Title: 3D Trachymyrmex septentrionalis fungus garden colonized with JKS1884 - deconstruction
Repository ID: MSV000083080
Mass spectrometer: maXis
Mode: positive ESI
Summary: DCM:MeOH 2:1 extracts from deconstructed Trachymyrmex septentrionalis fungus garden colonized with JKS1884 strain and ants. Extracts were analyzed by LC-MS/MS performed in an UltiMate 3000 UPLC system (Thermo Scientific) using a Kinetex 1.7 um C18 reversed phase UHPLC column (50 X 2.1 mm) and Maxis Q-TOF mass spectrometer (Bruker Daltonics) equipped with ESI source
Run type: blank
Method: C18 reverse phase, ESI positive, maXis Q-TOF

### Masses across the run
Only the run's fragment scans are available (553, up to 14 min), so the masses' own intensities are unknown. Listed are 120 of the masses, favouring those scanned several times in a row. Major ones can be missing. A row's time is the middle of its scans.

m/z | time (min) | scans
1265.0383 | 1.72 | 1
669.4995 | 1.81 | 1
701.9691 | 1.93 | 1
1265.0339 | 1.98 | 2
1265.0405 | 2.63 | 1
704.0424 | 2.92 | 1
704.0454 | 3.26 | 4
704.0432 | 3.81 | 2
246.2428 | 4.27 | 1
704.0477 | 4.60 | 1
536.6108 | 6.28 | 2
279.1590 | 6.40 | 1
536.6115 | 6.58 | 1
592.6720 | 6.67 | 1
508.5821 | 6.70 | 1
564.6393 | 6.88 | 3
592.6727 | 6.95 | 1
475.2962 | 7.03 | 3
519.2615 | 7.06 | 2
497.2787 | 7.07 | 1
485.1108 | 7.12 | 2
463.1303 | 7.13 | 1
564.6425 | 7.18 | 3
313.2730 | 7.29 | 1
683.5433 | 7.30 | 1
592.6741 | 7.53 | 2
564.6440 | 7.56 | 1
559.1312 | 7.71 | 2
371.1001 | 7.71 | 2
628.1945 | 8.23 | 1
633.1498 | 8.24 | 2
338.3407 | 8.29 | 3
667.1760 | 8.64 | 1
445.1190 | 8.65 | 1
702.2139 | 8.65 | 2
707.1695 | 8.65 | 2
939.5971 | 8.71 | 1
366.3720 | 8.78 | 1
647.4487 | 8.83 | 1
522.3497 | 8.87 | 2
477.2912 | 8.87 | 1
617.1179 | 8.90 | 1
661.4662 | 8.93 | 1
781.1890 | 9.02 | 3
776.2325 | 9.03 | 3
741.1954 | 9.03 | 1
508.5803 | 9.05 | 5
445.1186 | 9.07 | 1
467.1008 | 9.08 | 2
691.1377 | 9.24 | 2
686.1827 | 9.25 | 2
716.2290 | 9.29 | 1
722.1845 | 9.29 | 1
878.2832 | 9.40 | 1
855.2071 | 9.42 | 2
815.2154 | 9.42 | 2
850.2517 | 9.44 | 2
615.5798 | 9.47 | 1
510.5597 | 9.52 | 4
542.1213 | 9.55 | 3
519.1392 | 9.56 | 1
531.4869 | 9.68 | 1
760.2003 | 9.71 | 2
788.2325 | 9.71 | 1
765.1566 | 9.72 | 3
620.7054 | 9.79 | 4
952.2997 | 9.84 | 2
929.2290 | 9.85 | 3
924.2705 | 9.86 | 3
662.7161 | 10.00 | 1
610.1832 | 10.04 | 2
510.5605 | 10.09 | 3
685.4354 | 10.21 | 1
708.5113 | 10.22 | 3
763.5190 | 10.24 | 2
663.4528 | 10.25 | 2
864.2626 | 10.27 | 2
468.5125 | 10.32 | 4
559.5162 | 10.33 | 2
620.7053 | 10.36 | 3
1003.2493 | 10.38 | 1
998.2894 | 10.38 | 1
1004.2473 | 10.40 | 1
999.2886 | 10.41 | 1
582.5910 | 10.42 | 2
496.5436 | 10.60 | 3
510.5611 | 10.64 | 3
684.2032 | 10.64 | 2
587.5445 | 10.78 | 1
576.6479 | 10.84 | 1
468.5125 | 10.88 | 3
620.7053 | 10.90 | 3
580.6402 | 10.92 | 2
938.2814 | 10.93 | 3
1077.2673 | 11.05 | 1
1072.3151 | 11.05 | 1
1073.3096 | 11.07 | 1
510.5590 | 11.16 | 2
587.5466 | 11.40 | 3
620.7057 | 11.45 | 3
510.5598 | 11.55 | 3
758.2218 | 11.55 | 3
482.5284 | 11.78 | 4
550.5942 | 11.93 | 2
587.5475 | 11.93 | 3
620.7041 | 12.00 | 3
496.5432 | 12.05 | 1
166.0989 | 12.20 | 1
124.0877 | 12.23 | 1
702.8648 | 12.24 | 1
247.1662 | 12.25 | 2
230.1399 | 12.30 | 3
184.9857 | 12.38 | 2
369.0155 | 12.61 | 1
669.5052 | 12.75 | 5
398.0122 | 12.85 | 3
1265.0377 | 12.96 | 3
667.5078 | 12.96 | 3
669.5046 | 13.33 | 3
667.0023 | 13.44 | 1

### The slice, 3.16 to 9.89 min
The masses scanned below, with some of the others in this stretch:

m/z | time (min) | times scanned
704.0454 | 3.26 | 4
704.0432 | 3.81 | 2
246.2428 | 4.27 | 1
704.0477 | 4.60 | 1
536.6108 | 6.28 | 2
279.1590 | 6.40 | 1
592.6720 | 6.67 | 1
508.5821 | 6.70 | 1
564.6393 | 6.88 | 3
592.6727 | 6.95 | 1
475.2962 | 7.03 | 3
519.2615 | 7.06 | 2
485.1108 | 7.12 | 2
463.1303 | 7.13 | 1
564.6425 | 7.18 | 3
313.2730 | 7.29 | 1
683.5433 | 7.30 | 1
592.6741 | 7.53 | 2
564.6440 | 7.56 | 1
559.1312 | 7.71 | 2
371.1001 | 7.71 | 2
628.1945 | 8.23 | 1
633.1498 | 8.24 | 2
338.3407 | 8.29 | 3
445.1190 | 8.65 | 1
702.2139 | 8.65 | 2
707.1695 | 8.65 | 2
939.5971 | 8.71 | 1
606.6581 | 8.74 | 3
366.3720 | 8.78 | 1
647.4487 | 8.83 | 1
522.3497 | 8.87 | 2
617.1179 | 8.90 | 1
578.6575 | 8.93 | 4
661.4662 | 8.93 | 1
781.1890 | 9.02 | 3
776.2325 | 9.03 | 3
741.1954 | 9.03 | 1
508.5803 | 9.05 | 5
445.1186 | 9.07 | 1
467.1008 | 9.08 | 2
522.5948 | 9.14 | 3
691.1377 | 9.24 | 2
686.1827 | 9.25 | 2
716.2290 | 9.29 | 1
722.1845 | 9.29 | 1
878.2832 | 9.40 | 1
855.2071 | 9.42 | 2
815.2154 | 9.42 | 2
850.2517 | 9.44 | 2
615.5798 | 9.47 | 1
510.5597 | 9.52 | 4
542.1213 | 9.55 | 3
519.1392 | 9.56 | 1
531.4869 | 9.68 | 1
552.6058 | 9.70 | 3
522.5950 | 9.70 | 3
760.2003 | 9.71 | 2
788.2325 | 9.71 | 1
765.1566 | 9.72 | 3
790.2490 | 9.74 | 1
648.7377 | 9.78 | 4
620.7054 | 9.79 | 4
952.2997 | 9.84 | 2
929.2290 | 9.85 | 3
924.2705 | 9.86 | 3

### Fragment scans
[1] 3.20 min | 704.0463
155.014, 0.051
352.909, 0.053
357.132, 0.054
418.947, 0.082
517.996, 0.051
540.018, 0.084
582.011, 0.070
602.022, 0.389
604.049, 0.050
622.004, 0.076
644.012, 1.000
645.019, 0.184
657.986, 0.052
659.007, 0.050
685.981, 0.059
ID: Level 4: C18H20F3N3O23 | [M+H]+.
Peaks:
  645.019 C15H17F2N3O23+•
  644.012 C15H16F2N3O23+ (loss of C3H5F)
  155.014 C7H4FO3+

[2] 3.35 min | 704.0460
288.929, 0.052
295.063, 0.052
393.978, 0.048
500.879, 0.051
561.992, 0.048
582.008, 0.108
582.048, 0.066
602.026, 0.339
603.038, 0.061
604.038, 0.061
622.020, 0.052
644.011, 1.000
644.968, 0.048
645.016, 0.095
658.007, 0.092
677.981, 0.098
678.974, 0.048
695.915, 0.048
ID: Level 4: C19H21ClF3N3O20 | [M+H]+.
Peaks:
  644.968 C16H13ClF3N2O20+ (loss of C3H9N)
  644.011 C18H18ClF3NO19+ (loss of CH4N2O)

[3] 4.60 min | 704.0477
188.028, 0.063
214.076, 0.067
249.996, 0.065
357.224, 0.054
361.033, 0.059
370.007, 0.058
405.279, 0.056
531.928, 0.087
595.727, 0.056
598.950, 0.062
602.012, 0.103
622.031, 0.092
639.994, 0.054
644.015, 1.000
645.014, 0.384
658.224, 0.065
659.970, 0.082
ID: Formula only (level 4): C18H20F3N3O23, [M+H]+.
Peaks:
  645.014 C16H16F3N2O22+ (loss of C2H5NO)
  644.015 C15H16F2N3O23+ (loss of C3H5F)
  602.012 C15H15F3NO21+

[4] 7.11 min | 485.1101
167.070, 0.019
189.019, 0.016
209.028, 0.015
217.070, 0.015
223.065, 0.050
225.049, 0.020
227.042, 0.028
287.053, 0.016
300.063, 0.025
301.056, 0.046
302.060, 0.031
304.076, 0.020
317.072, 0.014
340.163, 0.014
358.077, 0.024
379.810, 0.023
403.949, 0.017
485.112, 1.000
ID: Ion formula C23H21F3N2NaO3S+; adduct and structure open. Another ion of the same compound would help confirm this.
Peaks:
  485.112 precursor
  209.028 C10H9O3S+

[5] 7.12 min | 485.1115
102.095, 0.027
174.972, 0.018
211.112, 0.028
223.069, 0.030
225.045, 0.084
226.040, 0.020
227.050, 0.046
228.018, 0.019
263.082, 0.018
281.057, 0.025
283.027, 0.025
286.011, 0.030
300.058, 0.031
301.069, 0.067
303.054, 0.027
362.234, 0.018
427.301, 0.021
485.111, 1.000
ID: Ion formula C23H21F3N2NaO3S+; adduct and structure open. Another ion of the same compound would help confirm this.

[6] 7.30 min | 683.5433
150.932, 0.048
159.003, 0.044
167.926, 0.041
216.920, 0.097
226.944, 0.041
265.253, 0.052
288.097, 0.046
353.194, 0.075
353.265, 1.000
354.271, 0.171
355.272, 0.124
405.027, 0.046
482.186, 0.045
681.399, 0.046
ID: Ion formula C38H76NaO8+; adduct and structure open.
Peaks:
  353.265 C19H38NaO4+
  265.253 C18H33O+

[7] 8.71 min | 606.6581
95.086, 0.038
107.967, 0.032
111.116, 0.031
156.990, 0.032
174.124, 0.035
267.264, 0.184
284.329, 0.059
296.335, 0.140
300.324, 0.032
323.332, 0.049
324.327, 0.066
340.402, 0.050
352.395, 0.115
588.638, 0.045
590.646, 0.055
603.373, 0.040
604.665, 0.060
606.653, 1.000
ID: Low-mass fragments fit 111.116 C8H15+, 95.086 C7H11+.

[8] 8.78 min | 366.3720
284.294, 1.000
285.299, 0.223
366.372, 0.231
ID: Ion C24H48NO+, likely [M+H]+ of C24H47NO; structure open. This scan alone may not settle the call.
Peaks:
  366.372 precursor
  284.294 C18H38NO+ (loss of C6H10)
Structure candidates for C24H47NO [M+H]+, most likely first:
  0.42 N-cyclohexyloctadecanamide, CCCCCCCCCCCCCCCCCC(=O)NC1CCCCC1
  0.58 not listed

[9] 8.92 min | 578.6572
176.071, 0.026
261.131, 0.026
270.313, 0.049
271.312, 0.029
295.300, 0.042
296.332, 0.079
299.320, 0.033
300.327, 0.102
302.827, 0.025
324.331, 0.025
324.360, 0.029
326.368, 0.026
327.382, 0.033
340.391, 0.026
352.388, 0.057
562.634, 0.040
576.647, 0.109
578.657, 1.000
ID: Ion formula probably C40H84N+.

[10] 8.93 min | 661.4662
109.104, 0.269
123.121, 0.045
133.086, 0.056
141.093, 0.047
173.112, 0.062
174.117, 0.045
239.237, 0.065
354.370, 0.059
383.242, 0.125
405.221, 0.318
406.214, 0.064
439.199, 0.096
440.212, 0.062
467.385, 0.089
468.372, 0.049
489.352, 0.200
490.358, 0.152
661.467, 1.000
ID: Ion formula probably C37H66NaO8+. This scan alone may not settle the call.

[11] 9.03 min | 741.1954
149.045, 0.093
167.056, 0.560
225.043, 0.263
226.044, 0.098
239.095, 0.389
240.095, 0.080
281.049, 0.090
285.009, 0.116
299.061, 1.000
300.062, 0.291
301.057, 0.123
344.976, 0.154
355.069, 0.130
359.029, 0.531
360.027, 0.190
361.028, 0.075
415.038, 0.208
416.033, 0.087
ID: Reads as siloxane background ion.

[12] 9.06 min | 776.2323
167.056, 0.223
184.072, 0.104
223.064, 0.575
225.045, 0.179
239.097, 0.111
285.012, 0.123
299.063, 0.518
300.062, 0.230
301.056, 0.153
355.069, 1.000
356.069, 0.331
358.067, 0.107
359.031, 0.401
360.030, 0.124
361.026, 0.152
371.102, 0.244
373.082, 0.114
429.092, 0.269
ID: Reads as siloxane background ion.

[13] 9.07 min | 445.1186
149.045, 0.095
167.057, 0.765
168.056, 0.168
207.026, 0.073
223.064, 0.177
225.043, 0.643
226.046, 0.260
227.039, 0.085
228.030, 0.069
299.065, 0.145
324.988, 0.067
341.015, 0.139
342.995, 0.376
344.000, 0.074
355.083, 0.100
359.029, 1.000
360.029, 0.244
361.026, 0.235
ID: Reads as siloxane background ion.

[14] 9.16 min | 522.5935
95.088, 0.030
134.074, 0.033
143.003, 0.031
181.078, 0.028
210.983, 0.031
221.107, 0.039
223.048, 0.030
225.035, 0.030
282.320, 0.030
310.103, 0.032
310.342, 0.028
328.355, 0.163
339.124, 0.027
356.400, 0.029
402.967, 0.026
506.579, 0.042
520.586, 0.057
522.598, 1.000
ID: Ion formula probably C36H76N+. This scan alone may not settle the call.

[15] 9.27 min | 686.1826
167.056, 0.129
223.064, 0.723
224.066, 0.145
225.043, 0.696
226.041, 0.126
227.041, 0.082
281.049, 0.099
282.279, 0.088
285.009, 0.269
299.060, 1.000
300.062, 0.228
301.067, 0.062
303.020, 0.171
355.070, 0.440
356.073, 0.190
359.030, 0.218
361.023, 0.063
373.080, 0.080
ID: Reads as siloxane background ion.

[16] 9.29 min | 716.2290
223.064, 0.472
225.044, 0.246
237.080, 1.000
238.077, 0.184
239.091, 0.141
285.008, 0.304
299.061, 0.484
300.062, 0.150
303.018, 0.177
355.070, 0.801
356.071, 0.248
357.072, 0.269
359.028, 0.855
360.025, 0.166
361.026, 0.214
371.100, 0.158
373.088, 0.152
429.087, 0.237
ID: Reads as siloxane background ion.

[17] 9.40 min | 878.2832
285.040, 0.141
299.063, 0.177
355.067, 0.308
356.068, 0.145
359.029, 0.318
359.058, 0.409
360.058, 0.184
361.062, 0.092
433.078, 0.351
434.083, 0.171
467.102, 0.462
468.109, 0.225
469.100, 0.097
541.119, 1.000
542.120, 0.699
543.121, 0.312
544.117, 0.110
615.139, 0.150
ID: Reads as siloxane background ion. This scan alone may not settle the call.

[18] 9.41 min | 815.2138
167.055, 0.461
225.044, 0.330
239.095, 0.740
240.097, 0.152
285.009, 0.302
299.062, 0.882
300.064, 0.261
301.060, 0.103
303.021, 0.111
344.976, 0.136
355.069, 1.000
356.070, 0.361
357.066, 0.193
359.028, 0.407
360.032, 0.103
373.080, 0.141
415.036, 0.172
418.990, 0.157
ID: Reads as siloxane background ion.

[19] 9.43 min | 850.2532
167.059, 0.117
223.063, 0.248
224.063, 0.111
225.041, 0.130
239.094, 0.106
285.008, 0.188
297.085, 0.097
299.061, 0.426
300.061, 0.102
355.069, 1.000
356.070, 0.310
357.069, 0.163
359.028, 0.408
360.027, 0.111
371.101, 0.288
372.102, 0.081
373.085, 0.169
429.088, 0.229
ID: Reads as siloxane background ion.

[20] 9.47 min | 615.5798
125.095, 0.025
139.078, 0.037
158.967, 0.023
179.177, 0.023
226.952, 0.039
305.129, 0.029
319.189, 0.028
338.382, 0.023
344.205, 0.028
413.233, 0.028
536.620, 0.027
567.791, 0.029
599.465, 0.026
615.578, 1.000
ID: Ion formula C38H76N2NaO2+; adduct and structure open. Another ion of the same compound would help confirm this.

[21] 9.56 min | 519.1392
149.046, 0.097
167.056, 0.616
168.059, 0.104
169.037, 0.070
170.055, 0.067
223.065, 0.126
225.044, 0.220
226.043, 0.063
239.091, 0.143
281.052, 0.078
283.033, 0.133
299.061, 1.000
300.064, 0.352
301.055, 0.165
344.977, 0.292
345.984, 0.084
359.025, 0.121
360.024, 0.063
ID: Reads as siloxane background ion.

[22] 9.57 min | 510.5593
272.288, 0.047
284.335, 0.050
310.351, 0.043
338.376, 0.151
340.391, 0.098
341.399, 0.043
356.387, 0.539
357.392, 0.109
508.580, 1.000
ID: Ion formula C34H72NO+; adduct and structure open. This scan alone may not settle the call. Much of the strong signal is not assigned to this ion.

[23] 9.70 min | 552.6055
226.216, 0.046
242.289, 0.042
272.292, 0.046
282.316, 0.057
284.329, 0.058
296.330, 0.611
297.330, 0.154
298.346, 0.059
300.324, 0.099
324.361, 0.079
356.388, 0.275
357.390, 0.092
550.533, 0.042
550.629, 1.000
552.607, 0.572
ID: Ion formula probably C37H78NO+.

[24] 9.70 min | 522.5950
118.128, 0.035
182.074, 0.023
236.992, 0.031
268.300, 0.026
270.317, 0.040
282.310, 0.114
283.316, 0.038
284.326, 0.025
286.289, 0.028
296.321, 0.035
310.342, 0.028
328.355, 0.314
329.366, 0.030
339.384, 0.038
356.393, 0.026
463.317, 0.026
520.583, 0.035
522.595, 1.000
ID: Ion formula probably C36H76N+. This scan alone may not settle the call.

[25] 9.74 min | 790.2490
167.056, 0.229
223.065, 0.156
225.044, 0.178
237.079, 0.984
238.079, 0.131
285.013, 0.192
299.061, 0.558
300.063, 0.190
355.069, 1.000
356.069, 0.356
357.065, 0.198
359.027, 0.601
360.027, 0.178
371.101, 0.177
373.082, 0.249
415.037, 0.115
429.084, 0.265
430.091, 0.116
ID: Reads as siloxane background ion.

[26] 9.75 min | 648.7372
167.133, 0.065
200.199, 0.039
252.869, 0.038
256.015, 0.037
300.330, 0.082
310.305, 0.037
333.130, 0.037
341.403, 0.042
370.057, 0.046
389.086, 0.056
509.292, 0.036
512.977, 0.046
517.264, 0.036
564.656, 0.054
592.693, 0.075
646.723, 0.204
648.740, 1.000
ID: Ion formula probably C45H94N+.

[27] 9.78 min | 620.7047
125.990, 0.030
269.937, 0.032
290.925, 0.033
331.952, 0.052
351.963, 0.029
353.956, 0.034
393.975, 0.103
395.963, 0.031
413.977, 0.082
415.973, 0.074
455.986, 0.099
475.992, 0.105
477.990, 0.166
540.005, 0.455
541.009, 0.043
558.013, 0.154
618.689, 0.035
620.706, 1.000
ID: Reads as inorganic or metal-containing ion.

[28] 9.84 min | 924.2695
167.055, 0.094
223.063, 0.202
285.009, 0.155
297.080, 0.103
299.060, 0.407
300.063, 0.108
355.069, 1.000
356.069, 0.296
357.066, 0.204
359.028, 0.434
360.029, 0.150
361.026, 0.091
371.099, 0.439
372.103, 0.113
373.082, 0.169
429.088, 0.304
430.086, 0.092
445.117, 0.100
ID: Reads as siloxane background ion.

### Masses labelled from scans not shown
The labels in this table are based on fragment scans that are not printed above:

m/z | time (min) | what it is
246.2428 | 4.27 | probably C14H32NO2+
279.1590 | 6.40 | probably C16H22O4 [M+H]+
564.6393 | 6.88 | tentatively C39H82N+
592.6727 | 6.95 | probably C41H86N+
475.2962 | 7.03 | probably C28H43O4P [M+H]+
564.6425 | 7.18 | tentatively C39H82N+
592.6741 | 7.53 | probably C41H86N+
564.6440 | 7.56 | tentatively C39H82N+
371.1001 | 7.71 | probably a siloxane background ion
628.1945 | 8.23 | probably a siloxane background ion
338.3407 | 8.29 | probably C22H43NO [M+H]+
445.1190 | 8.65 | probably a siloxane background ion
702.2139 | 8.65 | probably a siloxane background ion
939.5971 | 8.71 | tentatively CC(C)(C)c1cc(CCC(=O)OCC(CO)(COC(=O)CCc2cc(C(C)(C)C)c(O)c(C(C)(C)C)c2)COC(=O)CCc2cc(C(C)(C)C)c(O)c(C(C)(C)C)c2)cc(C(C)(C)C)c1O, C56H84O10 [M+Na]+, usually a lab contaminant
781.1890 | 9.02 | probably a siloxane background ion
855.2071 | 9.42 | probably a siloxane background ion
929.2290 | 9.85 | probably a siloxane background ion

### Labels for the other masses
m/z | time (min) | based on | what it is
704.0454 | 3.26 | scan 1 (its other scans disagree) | probably C18H20F3N3O23 [M+H]+
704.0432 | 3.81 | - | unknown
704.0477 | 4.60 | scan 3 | probably C18H20F3N3O23 [M+H]+
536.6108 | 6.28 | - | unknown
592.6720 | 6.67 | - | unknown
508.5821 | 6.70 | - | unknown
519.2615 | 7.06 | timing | probably [M+2Na-H]+ of the molecule that gives 475.2962 (C28H43O4P)
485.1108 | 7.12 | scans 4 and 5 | probably C23H21F3N2NaO3S+
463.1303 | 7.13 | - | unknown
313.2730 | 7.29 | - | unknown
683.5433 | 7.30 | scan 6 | C38H76NaO8+
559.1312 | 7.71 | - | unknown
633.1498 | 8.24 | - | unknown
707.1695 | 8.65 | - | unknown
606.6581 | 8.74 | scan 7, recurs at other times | unknown (perhaps background, or a peak's tail)
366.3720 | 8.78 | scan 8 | probably C24H47NO [M+H]+
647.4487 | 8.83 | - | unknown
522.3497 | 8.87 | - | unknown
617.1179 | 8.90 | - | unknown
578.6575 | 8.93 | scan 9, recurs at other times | tentatively C40H84N+ (perhaps background, or a peak's tail)
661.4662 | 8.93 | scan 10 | tentatively C37H66NaO8+
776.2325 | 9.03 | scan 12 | probably a siloxane background ion
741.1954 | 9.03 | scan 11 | probably a siloxane background ion
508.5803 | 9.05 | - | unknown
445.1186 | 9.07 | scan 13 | probably a siloxane background ion
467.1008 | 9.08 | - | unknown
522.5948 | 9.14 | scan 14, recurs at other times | tentatively C36H76N+ (perhaps background, or a peak's tail)
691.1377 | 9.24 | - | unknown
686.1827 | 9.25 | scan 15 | probably a siloxane background ion
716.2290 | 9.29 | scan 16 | probably a siloxane background ion
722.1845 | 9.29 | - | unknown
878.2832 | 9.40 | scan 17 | probably a siloxane background ion
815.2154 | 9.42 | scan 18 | probably a siloxane background ion
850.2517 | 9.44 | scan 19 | probably a siloxane background ion
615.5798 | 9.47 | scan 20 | probably C38H76N2NaO2+
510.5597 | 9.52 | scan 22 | probably C34H72NO+ (the spectrum may be mixed)
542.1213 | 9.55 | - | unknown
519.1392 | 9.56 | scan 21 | probably a siloxane background ion
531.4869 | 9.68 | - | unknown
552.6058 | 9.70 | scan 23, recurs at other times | tentatively C37H78NO+ (perhaps background, or a peak's tail)
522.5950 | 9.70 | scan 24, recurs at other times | tentatively C36H76N+ (perhaps background, or a peak's tail)
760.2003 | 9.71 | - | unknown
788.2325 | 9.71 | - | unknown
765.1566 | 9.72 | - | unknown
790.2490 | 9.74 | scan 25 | probably a siloxane background ion
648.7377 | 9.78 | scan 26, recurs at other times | tentatively C45H94N+ (perhaps background, or a peak's tail)
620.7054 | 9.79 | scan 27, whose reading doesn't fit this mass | unknown
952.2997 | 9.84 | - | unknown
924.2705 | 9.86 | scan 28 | probably a siloxane background ion

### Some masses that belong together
- At 7.03 min, 2 masses probably come from one molecule, C28H43O4P: 475.2962 [M+H]+ and 519.2615 [M+2Na-H]+.